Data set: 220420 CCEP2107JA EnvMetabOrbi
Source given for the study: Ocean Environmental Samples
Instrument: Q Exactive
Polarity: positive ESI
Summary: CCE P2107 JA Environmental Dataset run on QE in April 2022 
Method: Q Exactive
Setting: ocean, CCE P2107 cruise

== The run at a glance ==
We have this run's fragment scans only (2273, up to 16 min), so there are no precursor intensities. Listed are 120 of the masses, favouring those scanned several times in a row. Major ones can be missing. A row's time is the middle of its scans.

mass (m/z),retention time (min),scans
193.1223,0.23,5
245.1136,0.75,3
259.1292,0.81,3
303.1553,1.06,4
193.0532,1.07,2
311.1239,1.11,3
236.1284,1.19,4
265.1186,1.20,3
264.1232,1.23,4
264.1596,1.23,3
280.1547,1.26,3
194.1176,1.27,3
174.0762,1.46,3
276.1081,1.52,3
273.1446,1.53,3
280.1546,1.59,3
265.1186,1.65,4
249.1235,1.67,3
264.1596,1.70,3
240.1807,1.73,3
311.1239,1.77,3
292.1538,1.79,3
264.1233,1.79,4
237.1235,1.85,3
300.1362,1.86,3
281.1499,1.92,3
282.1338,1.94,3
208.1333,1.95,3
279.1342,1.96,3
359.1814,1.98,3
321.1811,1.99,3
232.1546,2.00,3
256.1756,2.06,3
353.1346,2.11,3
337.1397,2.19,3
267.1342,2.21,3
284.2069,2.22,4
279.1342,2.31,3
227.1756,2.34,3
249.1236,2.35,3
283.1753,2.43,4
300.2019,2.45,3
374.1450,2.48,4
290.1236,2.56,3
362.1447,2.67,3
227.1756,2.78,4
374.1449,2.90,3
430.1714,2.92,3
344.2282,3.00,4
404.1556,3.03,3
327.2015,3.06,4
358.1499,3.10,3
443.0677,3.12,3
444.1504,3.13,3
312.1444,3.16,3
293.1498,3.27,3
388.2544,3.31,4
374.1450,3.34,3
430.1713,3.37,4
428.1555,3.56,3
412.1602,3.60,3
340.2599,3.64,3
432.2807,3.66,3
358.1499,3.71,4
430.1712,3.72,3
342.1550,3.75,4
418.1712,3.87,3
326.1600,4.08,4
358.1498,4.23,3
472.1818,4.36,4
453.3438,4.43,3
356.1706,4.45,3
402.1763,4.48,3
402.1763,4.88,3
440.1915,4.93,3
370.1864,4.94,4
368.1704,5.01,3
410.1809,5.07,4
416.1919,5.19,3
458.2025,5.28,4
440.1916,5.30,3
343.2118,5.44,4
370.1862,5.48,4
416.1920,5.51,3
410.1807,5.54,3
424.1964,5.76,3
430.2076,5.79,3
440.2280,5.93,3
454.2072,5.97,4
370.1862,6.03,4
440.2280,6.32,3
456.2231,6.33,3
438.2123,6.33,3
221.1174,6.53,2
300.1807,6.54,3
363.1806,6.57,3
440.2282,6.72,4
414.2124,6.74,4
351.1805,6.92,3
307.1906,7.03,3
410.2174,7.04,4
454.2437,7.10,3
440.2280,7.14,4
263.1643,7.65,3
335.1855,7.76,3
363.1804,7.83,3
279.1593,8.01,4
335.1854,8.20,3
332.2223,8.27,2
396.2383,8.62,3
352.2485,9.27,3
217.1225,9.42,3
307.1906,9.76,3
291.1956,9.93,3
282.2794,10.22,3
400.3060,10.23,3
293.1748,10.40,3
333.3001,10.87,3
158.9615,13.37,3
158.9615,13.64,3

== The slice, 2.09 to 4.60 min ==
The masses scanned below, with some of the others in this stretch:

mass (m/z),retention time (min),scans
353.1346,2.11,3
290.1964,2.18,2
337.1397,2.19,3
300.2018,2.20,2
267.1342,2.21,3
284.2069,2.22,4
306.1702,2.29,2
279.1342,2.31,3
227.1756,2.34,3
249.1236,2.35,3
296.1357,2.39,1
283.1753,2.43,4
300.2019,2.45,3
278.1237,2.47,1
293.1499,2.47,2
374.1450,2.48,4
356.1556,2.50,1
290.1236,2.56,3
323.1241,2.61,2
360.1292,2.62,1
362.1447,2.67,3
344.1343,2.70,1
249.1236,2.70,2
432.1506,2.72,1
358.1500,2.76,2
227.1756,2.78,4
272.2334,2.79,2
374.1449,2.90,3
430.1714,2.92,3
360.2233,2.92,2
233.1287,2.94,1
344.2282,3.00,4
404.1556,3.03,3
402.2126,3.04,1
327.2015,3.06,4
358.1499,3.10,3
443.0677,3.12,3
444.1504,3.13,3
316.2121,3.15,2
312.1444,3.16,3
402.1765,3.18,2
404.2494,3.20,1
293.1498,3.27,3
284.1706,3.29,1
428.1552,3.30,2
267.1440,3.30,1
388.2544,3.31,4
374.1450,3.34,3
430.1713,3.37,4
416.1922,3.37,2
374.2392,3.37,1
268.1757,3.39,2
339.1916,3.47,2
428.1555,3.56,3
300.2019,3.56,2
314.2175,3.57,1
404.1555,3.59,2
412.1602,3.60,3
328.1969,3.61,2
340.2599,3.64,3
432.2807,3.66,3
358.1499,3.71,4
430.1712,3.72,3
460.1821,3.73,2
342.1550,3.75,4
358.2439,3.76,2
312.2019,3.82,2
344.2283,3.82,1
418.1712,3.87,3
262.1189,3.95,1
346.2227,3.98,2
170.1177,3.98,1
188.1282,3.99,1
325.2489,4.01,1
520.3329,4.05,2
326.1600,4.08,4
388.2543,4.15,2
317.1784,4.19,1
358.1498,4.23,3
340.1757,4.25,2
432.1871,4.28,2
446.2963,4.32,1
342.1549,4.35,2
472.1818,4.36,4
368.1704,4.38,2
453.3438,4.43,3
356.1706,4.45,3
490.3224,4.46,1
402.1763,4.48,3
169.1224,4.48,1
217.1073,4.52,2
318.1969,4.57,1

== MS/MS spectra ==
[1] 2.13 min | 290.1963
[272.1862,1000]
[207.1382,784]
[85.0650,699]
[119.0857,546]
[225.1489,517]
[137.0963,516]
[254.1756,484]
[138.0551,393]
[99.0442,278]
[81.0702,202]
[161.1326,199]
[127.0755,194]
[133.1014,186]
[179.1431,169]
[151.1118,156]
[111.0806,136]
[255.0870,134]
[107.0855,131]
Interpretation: Ion formula C14H28NO5+; adduct and structure open.
Peaks: m/z 272.1862 C14H26NO4+ | m/z 254.1756 C14H24NO3+ | m/z 225.1489 C13H21O3+ | m/z 207.1382 C13H19O2+ | m/z 179.1431 C12H19O+ | m/z 161.1326 C12H17+ | m/z 151.1118 C10H15O+ | m/z 138.0551 C7H8NO2+ | m/z 137.0963 C9H13O+ | m/z 127.0755 C7H11O2+ | m/z 119.0857 C9H11+ | m/z 111.0806 C7H11O+ | m/z 107.0855 C8H11+ | m/z 99.0442 C5H7O2+ | m/z 85.0650 C5H9O+ | m/z 81.0702 C6H9+

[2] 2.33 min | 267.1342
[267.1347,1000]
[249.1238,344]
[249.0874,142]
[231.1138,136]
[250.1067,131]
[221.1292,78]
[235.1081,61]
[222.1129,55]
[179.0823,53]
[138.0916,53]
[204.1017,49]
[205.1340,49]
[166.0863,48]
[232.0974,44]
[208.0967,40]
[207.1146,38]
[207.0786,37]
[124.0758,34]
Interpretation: C13H19N2O4+; most likely C13H18N2O4 as [M+H]+. No structure assigned.
Peaks: m/z 267.1347 C13H19N2O4+ (precursor) | m/z 250.1067 C13H16NO4+ | m/z 249.1238 C13H17N2O3+ | m/z 235.1081 C12H15N2O3+ | m/z 232.0974 C13H14NO3+ | m/z 231.1138 C13H15N2O2+ | m/z 222.1129 C12H16NO3+ | m/z 221.1292 C12H17N2O2+ | m/z 208.0967 C11H14NO3+ | m/z 205.1340 C12H17N2O+ | m/z 204.1017 C12H14NO2+ | m/z 179.0823 C9H11N2O2+ | m/z 166.0863 C9H12NO2+ | m/z 138.0916 C8H12NO+ | m/z 124.0758 C7H10NO+

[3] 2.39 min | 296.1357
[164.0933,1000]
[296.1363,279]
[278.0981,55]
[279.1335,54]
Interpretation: C12H18N5O4+; most likely C12H17N5O4 as [M+H]+. No structure assigned.
Peaks: m/z 296.1363 C12H18N5O4+ (precursor) | m/z 164.0933 C7H10N5+
Candidates for C12H17N5O4 [M+H]+, with the chance of each: N6,N6-Dimethyladenosine, CN(C)c1ncnc2c1ncn2C1OC(CO)C(O)C1O 11% | n6-ethyladenosine, CCNc1ncnc2c1ncn2C1OC(CO)C(O)C1O 7% | none of these 82%

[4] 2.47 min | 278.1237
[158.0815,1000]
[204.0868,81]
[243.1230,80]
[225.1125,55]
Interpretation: C11H20NO7+; most likely C11H19NO7 as [M+H]+. No structure assigned.
Peaks: m/z 204.0868 C8H14NO5+ | m/z 158.0815 C7H12NO3+

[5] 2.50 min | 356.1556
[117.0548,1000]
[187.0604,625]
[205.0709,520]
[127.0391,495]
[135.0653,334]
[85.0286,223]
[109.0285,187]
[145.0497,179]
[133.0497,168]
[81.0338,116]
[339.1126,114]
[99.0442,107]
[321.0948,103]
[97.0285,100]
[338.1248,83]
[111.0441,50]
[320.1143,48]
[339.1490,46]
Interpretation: C13H26NO10+; most likely C13H22O10 as [M+NH4]+. No structure assigned.
Peaks: m/z 205.0709 C8H13O6+ | m/z 187.0604 C8H11O5+ | m/z 145.0497 C6H9O4+ | m/z 135.0653 C5H11O4+ | m/z 133.0497 C5H9O4+ | m/z 127.0391 C6H7O3+ | m/z 117.0548 C5H9O3+ | m/z 111.0441 C6H7O2+ | m/z 109.0285 C6H5O2+ | m/z 99.0442 C5H7O2+ | m/z 97.0285 C5H5O2+ | m/z 85.0286 C4H5O2+ | m/z 81.0338 C5H5O+

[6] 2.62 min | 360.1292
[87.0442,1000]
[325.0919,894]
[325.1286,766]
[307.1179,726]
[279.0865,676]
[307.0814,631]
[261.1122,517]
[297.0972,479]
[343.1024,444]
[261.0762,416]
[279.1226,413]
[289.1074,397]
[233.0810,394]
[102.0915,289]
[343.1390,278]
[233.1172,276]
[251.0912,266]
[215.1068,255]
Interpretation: Ion formula C15H22NO9+; adduct and structure open.
Peaks: m/z 343.1024 C15H19O9+ | m/z 325.0919 C15H17O8+ | m/z 307.0814 C15H15O7+ | m/z 297.0972 C14H17O7+ | m/z 279.0865 C14H15O6+ | m/z 261.0762 C14H13O5+ | m/z 251.0912 C13H15O5+ | m/z 233.1172 C14H17O3+ | m/z 233.0810 C13H13O4+ | m/z 215.1068 C14H15O2+ | m/z 87.0442 C4H7O2+

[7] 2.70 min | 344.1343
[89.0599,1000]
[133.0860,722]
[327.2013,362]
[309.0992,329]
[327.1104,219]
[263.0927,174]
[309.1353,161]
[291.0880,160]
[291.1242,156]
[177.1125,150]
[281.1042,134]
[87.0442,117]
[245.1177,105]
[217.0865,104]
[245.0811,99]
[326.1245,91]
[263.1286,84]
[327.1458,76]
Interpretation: C15H22NO8+; most likely C15H18O8 as [M+NH4]+. No structure assigned.
Peaks: m/z 326.1245 C15H20NO7+ | m/z 245.0811 C14H13O4+ | m/z 217.0865 C13H13O3+ | m/z 177.1125 C8H17O4+ | m/z 89.0599 C4H9O2+ | m/z 87.0442 C4H7O2+

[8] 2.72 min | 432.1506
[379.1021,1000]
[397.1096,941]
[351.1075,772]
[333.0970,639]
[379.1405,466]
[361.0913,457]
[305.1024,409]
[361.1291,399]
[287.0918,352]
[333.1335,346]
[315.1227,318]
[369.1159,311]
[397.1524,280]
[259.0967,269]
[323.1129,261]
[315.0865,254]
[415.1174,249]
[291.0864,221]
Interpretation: C18H26NO11+; most likely C18H22O11 as [M+NH4]+. No structure assigned.
Peaks: m/z 379.1021 C18H19O9+ | m/z 361.0913 C18H17O8+ | m/z 351.1075 C17H19O8+ | m/z 333.0970 C17H17O7+ | m/z 323.1129 C16H19O7+ | m/z 315.0865 C17H15O6+ | m/z 305.1024 C16H17O6+ | m/z 291.0864 C15H15O6+ | m/z 287.0918 C16H15O5+ | m/z 259.0967 C15H15O4+

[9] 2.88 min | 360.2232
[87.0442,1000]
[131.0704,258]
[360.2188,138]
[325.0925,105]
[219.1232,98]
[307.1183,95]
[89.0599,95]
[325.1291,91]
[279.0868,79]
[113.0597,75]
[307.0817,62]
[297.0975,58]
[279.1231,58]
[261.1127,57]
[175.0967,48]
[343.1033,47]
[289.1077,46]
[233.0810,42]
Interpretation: Fragments with one fitting formula: 131.0704 C6H11O3+, 113.0597 C6H9O2+, 89.0599 C4H9O2+, 87.0442 C4H7O2+. No formula scored well. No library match.

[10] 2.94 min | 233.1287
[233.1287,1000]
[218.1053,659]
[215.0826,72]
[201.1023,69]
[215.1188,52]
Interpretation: C13H17N2O2+; most likely C13H16N2O2 as [M+H]+. No structure assigned.
Peaks: m/z 233.1287 C13H17N2O2+ (precursor) | m/z 218.1053 C12H14N2O2+• | m/z 215.1188 C13H15N2O+ | m/z 201.1023 C12H13N2O+

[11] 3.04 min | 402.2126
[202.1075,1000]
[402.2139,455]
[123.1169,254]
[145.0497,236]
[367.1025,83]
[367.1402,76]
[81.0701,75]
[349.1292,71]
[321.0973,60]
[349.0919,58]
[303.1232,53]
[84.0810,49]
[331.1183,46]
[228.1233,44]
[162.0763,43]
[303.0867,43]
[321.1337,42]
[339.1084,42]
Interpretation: C19H32NO8+; most likely C19H31NO8 as [M+H]+. No structure assigned.
Peaks: m/z 402.2139 C19H32NO8+ (precursor) | m/z 321.1337 C17H21O6+ | m/z 303.1232 C17H19O5+ | m/z 228.1233 C11H18NO4+ | m/z 202.1075 C9H16NO4+ | m/z 162.0763 C6H12NO4+ | m/z 145.0497 C6H9O4+ | m/z 123.1169 C9H15+ | m/z 84.0810 C5H10N+ | m/z 81.0701 C6H9+
Candidates for C19H31NO8 [M+H]+, with the chance of each: CC1(C)CC(OC(=O)CCC(=O)O)CC(C)(C)N1CCOC(=O)CCC(=O)O (in silico) 22% | none of these 78%

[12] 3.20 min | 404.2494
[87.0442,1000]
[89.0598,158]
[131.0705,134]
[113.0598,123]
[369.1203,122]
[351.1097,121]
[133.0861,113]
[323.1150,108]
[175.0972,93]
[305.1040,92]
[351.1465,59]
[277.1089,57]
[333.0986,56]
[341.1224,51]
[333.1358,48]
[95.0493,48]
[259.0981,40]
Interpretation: Fragments with one fitting formula: 131.0705 C6H11O3+, 113.0598 C6H9O2+, 89.0598 C4H9O2+, 87.0442 C4H7O2+. No formula scored well. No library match.

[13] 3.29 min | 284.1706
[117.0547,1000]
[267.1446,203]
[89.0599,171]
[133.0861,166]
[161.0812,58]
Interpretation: [M+NH4]+ of C11H22O7; best candidate, uncertain: COC(=O)COCCOCCOCCOCCO.
Peaks: m/z 267.1446 C11H23O7+ | m/z 117.0547 C5H9O3+ | m/z 89.0599 C4H9O2+
Candidates for C11H22O7 [M+NH4]+, with the chance of each: COC(=O)COCCOCCOCCOCCO 69% | none of these 31%

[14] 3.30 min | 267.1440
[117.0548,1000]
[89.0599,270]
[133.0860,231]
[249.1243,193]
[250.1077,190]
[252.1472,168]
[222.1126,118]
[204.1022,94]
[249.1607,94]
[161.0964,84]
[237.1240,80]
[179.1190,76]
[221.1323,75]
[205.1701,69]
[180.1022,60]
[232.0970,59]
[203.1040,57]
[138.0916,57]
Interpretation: Appears at about the same time as scan 13, and together they fit one molecule, C11H22O7, as [M+NH4]+ there and [M+H]+ here. The ion is then C11H23O7+.
Peaks: m/z 117.0548 C5H9O3+ | m/z 89.0599 C4H9O2+

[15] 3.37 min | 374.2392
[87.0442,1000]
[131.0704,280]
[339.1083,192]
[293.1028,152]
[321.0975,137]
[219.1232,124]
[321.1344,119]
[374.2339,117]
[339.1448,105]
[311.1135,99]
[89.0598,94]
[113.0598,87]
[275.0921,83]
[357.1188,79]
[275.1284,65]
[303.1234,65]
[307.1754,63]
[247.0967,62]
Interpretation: Fragments with one fitting formula: 131.0704 C6H11O3+, 113.0598 C6H9O2+, 89.0598 C4H9O2+, 87.0442 C4H7O2+. No formula scored well. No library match.

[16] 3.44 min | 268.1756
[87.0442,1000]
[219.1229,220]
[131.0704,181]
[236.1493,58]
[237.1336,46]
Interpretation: Ion formula C11H26NO6+; adduct and structure open.
Peaks: m/z 237.1336 C10H21O6+ | m/z 236.1493 C10H22NO5+ | m/z 219.1229 C10H19O5+ | m/z 131.0704 C6H11O3+ | m/z 87.0442 C4H7O2+

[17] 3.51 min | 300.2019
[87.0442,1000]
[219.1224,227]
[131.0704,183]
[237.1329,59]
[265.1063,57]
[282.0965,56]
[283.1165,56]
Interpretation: Tentative composition C12H30NO7+. This spectrum alone may not be enough to confirm it.
Peaks: m/z 237.1329 C10H21O6+ | m/z 219.1224 C10H19O5+ | m/z 131.0704 C6H11O3+ | m/z 87.0442 C4H7O2+
Candidates for C12H26O7 [M+NH4]+, with the chance of each: Hexaethylene glycol, OCCOCCOCCOCCOCCOCCO 43% | none of these 57%

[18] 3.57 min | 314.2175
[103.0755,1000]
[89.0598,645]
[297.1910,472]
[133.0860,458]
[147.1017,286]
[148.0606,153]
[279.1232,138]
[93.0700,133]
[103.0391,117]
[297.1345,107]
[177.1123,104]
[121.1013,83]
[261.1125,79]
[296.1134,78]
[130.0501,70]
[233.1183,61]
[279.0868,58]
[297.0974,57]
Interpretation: C13H32NO7+; most likely C13H28O7 as [M+NH4]+. No structure assigned.
Peaks: m/z 297.1910 C13H29O7+ | m/z 147.1017 C7H15O3+ | m/z 103.0755 C5H11O2+ | m/z 103.0391 C4H7O3+ | m/z 93.0700 C7H9+ | m/z 89.0598 C4H9O2+
Candidates for C13H28O7 [M+NH4]+, with the chance of each: hexaethylene glycol monomethyl ether, COCCOCCOCCOCCOCCOCCO 46% | none of these 54%

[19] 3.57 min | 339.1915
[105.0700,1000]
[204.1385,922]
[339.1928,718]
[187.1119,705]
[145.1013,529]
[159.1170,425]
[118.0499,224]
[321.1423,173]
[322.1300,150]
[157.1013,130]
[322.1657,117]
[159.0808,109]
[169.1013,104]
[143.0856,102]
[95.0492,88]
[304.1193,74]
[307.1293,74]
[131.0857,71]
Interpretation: Tentative composition C17H27N2O5+. Another ion of the same compound would help confirm this.
Peaks: m/z 339.1928 C17H27N2O5+ (precursor) | m/z 322.1657 C17H24NO5+ | m/z 204.1385 C13H18NO+ | m/z 187.1119 C13H15O+ | m/z 169.1013 C13H13+ | m/z 159.1170 C12H15+ | m/z 159.0808 C11H11O+ | m/z 157.1013 C12H13+ | m/z 145.1013 C11H13+ | m/z 143.0856 C11H11+ | m/z 131.0857 C10H11+ | m/z 118.0499 C4H8NO3+ | m/z 105.0700 C8H9+ | m/z 95.0492 C6H7O+

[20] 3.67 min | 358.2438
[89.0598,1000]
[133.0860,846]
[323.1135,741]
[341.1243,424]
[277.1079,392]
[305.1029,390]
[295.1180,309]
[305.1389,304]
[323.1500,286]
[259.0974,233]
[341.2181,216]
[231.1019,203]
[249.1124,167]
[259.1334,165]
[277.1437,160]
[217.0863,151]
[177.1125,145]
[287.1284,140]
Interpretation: C15H36NO8+; most likely C15H32O8 as [M+NH4]+. No structure assigned. Some main peaks are unassigned, so the spectrum may be mixed.

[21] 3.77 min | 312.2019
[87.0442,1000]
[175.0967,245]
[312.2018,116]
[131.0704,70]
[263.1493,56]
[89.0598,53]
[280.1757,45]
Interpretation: C13H30NO7+; most likely C13H26O7 as [M+NH4]+. No structure assigned.
Peaks: m/z 312.2018 C13H30NO7+ (precursor) | m/z 280.1757 C12H26NO6+ | m/z 263.1493 C12H23O6+ | m/z 131.0704 C6H11O3+ | m/z 89.0598 C4H9O2+ | m/z 87.0442 C4H7O2+
Candidates for C13H26O7 [M+NH4]+, with the chance of each: COCCOCCOCCOCCOCCOC(C)=O 18% | 2-methoxy-1,4,7,10,13,16-hexaoxacyclooctadecane, COC1COCCOCCOCCOCCOCCO1 7% | COCCOCCOCCOCCOCCOCC=O 3% | none of these 72%

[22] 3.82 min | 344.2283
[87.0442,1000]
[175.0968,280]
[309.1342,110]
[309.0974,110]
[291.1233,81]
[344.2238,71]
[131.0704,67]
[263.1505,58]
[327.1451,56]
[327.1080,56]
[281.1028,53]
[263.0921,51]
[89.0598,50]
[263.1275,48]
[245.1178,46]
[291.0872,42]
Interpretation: [M+NH4]+ of C14H30O8; best candidate, uncertain: heptaethylene glycol, OCCOCCOCCOCCOCCOCCOCCO.
Peaks: m/z 175.0968 C8H15O4+ | m/z 131.0704 C6H11O3+ | m/z 89.0598 C4H9O2+ | m/z 87.0442 C4H7O2+
Candidates for C14H30O8 [M+NH4]+, with the chance of each: heptaethylene glycol, OCCOCCOCCOCCOCCOCCOCCO 68% | none of these 32%

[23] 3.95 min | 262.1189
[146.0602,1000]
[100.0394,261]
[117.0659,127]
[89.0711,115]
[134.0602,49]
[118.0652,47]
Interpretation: C13H16N3O3+; most likely C13H15N3O3 as [M+H]+. No structure assigned.
Peaks: m/z 146.0602 C9H8NO+ | m/z 134.0602 C8H8NO+ | m/z 118.0652 C8H8N+ | m/z 117.0659 C4H9N2O2+ | m/z 100.0394 C4H6NO2+ | m/z 89.0711 C3H9N2O+

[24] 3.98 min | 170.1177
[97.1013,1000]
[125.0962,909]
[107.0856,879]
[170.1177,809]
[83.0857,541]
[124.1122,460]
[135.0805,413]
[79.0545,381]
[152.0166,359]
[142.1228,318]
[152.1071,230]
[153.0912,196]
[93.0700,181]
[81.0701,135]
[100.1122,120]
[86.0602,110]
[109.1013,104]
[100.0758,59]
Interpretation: Ion formula C9H16NO2+; adduct and structure open.
Peaks: m/z 170.1177 C9H16NO2+ (precursor) | m/z 153.0912 C9H13O2+ | m/z 152.1071 C9H14NO+ | m/z 142.1228 C8H16NO+ | m/z 135.0805 C9H11O+ | m/z 125.0962 C8H13O+ | m/z 124.1122 C8H14N+ | m/z 109.1013 C8H13+ | m/z 107.0856 C8H11+ | m/z 100.1122 C6H14N+ | m/z 100.0758 C5H10NO+ | m/z 97.1013 C7H13+ | m/z 93.0700 C7H9+ | m/z 86.0602 C4H8NO+ | m/z 83.0857 C6H11+ | m/z 81.0701 C6H9+ | m/z 79.0545 C6H7+

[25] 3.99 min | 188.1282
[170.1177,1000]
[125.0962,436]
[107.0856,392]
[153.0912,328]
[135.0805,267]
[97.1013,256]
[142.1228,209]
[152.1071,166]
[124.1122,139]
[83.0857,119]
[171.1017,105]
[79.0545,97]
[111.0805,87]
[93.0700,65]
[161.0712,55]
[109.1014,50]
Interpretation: [M+H]+ of C9H17NO3; best candidate, uncertain: 9-amino-9-oxononanoic acid, NC(=O)CCCCCCCC(=O)O. Class: Fatty Acyls.
Peaks: m/z 171.1017 C9H15O3+ | m/z 170.1177 C9H16NO2+ | m/z 153.0912 C9H13O2+ | m/z 152.1071 C9H14NO+ | m/z 142.1228 C8H16NO+ | m/z 135.0805 C9H11O+ | m/z 125.0962 C8H13O+ | m/z 124.1122 C8H14N+ | m/z 111.0805 C7H11O+ | m/z 109.1014 C8H13+ | m/z 107.0856 C8H11+ | m/z 97.1013 C7H13+ | m/z 93.0700 C7H9+ | m/z 83.0857 C6H11+ | m/z 79.0545 C6H7+
Candidates for C9H17NO3 [M+H]+, with the chance of each: 9-amino-9-oxononanoic acid, NC(=O)CCCCCCCC(=O)O 53% | 8-amino-7-oxononanoic acid, CC(N)C(=O)CCCCCC(=O)O 7% | 8-amino-2-methyl-8-oxooctanoic acid, CC(CCCCCC(N)=O)C(=O)O 5% | none of these 35%

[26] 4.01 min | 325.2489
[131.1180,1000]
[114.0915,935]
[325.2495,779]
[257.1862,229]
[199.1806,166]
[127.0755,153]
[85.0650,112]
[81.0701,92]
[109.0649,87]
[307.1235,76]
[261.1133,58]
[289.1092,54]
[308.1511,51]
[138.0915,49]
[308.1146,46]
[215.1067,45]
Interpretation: Ion formula C18H33N2O3+; adduct and structure open.
Peaks: m/z 325.2495 C18H33N2O3+ (precursor) | m/z 257.1862 C13H25N2O3+ | m/z 199.1806 C11H23N2O+ | m/z 138.0915 C8H12NO+ | m/z 131.1180 C6H15N2O+ | m/z 127.0755 C7H11O2+ | m/z 114.0915 C6H12NO+ | m/z 109.0649 C7H9O+ | m/z 85.0650 C5H9O+ | m/z 81.0701 C6H9+

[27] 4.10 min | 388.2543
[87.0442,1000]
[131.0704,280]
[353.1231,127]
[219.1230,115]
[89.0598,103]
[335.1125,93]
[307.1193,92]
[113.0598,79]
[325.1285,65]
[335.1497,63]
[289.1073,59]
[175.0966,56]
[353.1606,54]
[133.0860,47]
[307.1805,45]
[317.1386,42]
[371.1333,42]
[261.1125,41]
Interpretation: [M+NH4]+ of C16H34O9; best candidate, uncertain: Octaethylene glycol, OCCOCCOCCOCCOCCOCCOCCOCCO.
Peaks: m/z 175.0966 C8H15O4+ | m/z 131.0704 C6H11O3+ | m/z 113.0598 C6H9O2+ | m/z 89.0598 C4H9O2+ | m/z 87.0442 C4H7O2+
Candidates for C16H34O9 [M+NH4]+, with the chance of each: Octaethylene glycol, OCCOCCOCCOCCOCCOCCOCCOCCO 56% | none of these 44%

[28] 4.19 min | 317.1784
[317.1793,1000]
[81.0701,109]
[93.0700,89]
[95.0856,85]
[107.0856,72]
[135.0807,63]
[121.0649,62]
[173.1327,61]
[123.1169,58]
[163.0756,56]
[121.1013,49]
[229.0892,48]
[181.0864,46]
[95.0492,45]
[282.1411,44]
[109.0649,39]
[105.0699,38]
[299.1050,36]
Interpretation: Precursor loses H2O + NH3 to 282.1411. Fragments with one fitting formula: 173.1327 C13H17+, 123.1169 C9H15+, 109.0649 C7H9O+, 107.0856 C8H11+, 105.0699 C8H9+, 95.0856 C7H11+, 95.0492 C6H7O+, 93.0700 C7H9+, 81.0701 C6H9+. Formula candidates: C16H29O4S+ 0.39. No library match.

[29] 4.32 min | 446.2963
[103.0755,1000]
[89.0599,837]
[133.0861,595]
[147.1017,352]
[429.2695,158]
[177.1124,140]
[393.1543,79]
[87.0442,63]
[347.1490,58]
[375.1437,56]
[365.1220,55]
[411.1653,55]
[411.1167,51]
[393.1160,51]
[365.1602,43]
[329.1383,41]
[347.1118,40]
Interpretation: C19H44NO10+; most likely C19H40O10 as [M+NH4]+. No structure assigned.
Peaks: m/z 429.2695 C19H41O10+ | m/z 177.1124 C8H17O4+ | m/z 147.1017 C7H15O3+ | m/z 103.0755 C5H11O2+ | m/z 89.0599 C4H9O2+ | m/z 87.0442 C4H7O2+
Candidates for C19H40O10 [M+NH4]+, with the chance of each: nonaethylene glycol monomethyl ether, COCCOCCOCCOCCOCCOCCOCCOCCOCCO 25% | none of these 75%

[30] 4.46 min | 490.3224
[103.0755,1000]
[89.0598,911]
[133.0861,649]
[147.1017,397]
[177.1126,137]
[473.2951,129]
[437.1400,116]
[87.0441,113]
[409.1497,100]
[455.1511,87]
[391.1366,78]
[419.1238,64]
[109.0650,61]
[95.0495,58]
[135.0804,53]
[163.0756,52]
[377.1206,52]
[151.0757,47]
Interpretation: [M+NH4]+ of C21H44O11, probably COCCOCCOCCOCCOCCOCCOCCOCCOCCOCCO.
Peaks: m/z 473.2951 C21H45O11+ | m/z 177.1126 C8H17O4+ | m/z 163.0756 C10H11O2+ | m/z 151.0757 C9H11O2+ | m/z 147.1017 C7H15O3+ | m/z 135.0804 C9H11O+ | m/z 109.0650 C7H9O+ | m/z 103.0755 C5H11O2+ | m/z 95.0495 C6H7O+ | m/z 89.0598 C4H9O2+ | m/z 87.0441 C4H7O2+
Candidates for C21H44O11 [M+NH4]+, with the chance of each: COCCOCCOCCOCCOCCOCCOCCOCCOCCOCCO 72% | none of these 28%

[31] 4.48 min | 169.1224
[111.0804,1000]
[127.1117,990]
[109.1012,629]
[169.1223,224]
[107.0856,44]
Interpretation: Ion formula C10H17O2+; adduct and structure open.
Peaks: m/z 169.1223 C10H17O2+ (precursor) | m/z 127.1117 C8H15O+ | m/z 111.0804 C7H11O+ | m/z 109.1012 C8H13+ | m/z 107.0856 C8H11+

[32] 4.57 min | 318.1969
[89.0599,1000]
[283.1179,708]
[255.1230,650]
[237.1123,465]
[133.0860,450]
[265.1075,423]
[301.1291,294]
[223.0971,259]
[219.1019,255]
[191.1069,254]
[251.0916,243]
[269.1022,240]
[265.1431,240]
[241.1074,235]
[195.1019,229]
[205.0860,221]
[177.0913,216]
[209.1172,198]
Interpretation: Fragments with one fitting formula: 89.0599 C4H9O2+. No formula scored well. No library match.

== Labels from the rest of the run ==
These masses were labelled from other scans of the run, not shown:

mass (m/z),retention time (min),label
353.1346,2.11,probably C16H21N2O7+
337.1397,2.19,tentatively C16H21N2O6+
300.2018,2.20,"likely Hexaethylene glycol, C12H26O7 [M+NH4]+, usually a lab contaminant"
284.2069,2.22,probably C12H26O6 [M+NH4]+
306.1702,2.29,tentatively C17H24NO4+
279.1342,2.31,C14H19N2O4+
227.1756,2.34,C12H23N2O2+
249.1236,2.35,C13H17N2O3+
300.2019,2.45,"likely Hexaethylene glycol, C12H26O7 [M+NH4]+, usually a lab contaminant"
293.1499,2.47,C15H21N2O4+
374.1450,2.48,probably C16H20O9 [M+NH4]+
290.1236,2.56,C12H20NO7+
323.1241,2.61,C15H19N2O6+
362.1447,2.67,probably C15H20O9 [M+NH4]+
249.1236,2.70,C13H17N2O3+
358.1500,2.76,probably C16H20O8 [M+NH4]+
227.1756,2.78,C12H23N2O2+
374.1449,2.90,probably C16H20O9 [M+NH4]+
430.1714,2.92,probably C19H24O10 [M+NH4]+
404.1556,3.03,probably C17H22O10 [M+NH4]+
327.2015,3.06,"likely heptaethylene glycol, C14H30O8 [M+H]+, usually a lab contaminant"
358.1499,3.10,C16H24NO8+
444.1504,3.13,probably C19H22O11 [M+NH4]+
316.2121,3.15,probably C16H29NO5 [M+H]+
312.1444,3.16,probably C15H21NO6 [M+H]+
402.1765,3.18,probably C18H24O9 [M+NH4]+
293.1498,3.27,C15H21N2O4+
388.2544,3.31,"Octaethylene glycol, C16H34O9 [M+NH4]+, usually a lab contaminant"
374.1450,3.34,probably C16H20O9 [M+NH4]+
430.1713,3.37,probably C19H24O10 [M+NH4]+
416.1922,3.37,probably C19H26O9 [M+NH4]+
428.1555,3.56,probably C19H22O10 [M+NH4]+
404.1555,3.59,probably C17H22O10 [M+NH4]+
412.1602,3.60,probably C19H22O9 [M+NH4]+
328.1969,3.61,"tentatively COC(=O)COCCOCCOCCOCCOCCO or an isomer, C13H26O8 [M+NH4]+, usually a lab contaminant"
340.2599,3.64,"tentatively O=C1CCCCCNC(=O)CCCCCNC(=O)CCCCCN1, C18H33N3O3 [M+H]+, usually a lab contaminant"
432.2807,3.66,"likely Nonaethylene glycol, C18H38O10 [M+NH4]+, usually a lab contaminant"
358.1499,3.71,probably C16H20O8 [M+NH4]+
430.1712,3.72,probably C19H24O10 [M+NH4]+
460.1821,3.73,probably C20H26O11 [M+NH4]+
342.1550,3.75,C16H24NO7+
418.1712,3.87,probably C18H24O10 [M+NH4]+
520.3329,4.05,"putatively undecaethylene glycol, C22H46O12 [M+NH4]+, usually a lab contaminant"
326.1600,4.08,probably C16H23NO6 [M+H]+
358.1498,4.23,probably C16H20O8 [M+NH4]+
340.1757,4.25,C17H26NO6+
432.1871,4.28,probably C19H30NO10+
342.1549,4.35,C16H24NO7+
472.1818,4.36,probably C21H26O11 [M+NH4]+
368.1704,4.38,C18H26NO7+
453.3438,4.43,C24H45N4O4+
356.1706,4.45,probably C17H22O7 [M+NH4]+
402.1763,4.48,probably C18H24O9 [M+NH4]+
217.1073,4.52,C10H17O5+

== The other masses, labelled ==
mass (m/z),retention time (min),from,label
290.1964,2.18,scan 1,C14H28NO5+
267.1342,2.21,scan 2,probably C13H18N2O4 [M+H]+
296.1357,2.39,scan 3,probably C12H17N5O4 [M+H]+
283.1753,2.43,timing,"probably [M+H]+ of the molecule that gives 300.2019 (likely Hexaethylene glycol), usually a lab contaminant"
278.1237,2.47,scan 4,probably C11H19NO7 [M+H]+
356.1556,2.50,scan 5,probably C13H22O10 [M+NH4]+
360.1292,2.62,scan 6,C15H22NO9+
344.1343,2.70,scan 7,probably C15H18O8 [M+NH4]+
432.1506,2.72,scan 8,probably C18H22O11 [M+NH4]+
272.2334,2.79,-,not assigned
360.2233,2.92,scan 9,not assigned
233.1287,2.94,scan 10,probably C13H16N2O2 [M+H]+
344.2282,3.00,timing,"probably [M+NH4]+ of the molecule that gives 327.2015 (likely heptaethylene glycol), usually a lab contaminant"
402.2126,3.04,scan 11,probably C19H31NO8 [M+H]+
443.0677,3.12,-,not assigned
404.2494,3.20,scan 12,not assigned
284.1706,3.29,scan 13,"tentatively COC(=O)COCCOCCOCCOCCO, C11H22O7 [M+NH4]+, usually a lab contaminant"
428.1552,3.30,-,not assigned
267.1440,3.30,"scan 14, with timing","probably [M+H]+ of the molecule that gives 284.1706 (tentatively COC(=O)COCCOCCOCCOCCO), usually a lab contaminant"
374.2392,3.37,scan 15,not assigned
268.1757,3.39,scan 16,C11H26NO6+
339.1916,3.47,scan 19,tentatively C17H27N2O5+
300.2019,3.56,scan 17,tentatively C12H30NO7+
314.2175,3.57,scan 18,"probably C13H28O7 [M+NH4]+, in a PEG-type series, so probably a contaminant"
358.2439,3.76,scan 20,"probably C15H32O8 [M+NH4]+ (the spectrum may be mixed), in a PEG-type series, so probably a contaminant"
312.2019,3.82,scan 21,probably C13H26O7 [M+NH4]+
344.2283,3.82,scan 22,"tentatively heptaethylene glycol, C14H30O8 [M+NH4]+, usually a lab contaminant"
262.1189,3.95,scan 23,probably C13H15N3O3 [M+H]+
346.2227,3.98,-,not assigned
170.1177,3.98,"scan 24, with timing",probably [M+H-H2O]+ of the molecule that gives 188.1282 (tentatively 9-amino-9-oxononanoic acid)
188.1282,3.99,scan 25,"tentatively 9-amino-9-oxononanoic acid, C9H17NO3 [M+H]+"
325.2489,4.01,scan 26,C18H33N2O3+
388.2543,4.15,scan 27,"tentatively Octaethylene glycol, C16H34O9 [M+NH4]+, usually a lab contaminant"
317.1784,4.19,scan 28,not assigned
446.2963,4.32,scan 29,"probably C19H40O10 [M+NH4]+, in a PEG-type series, so probably a contaminant"
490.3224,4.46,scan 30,"likely COCCOCCOCCOCCOCCOCCOCCOCCOCCOCCO, C21H44O11 [M+NH4]+, usually a lab contaminant"
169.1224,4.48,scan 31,C10H17O2+
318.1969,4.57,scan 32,not assigned

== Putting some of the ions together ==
- At 2.45 min, 2 masses probably come from one molecule, likely Hexaethylene glycol (C12H26O7), usually a lab contaminant: 300.2019 [M+NH4]+ and 283.1753 [M+H]+.
- At 3.06 min, 2 masses probably come from one molecule, likely heptaethylene glycol (C14H30O8), usually a lab contaminant: 327.2015 [M+H]+ and 344.2282 [M+NH4]+.
- At 3.29 min, 2 masses probably come from one molecule, tentatively COC(=O)COCCOCCOCCOCCO (C11H22O7), usually a lab contaminant: 284.1706 [M+NH4]+ and 267.1440 [M+H]+.
- At 3.99 min, 2 masses probably come from one molecule, tentatively 9-amino-9-oxononanoic acid (C9H17NO3): 188.1282 [M+H]+ and 170.1177 [M+H-H2O]+.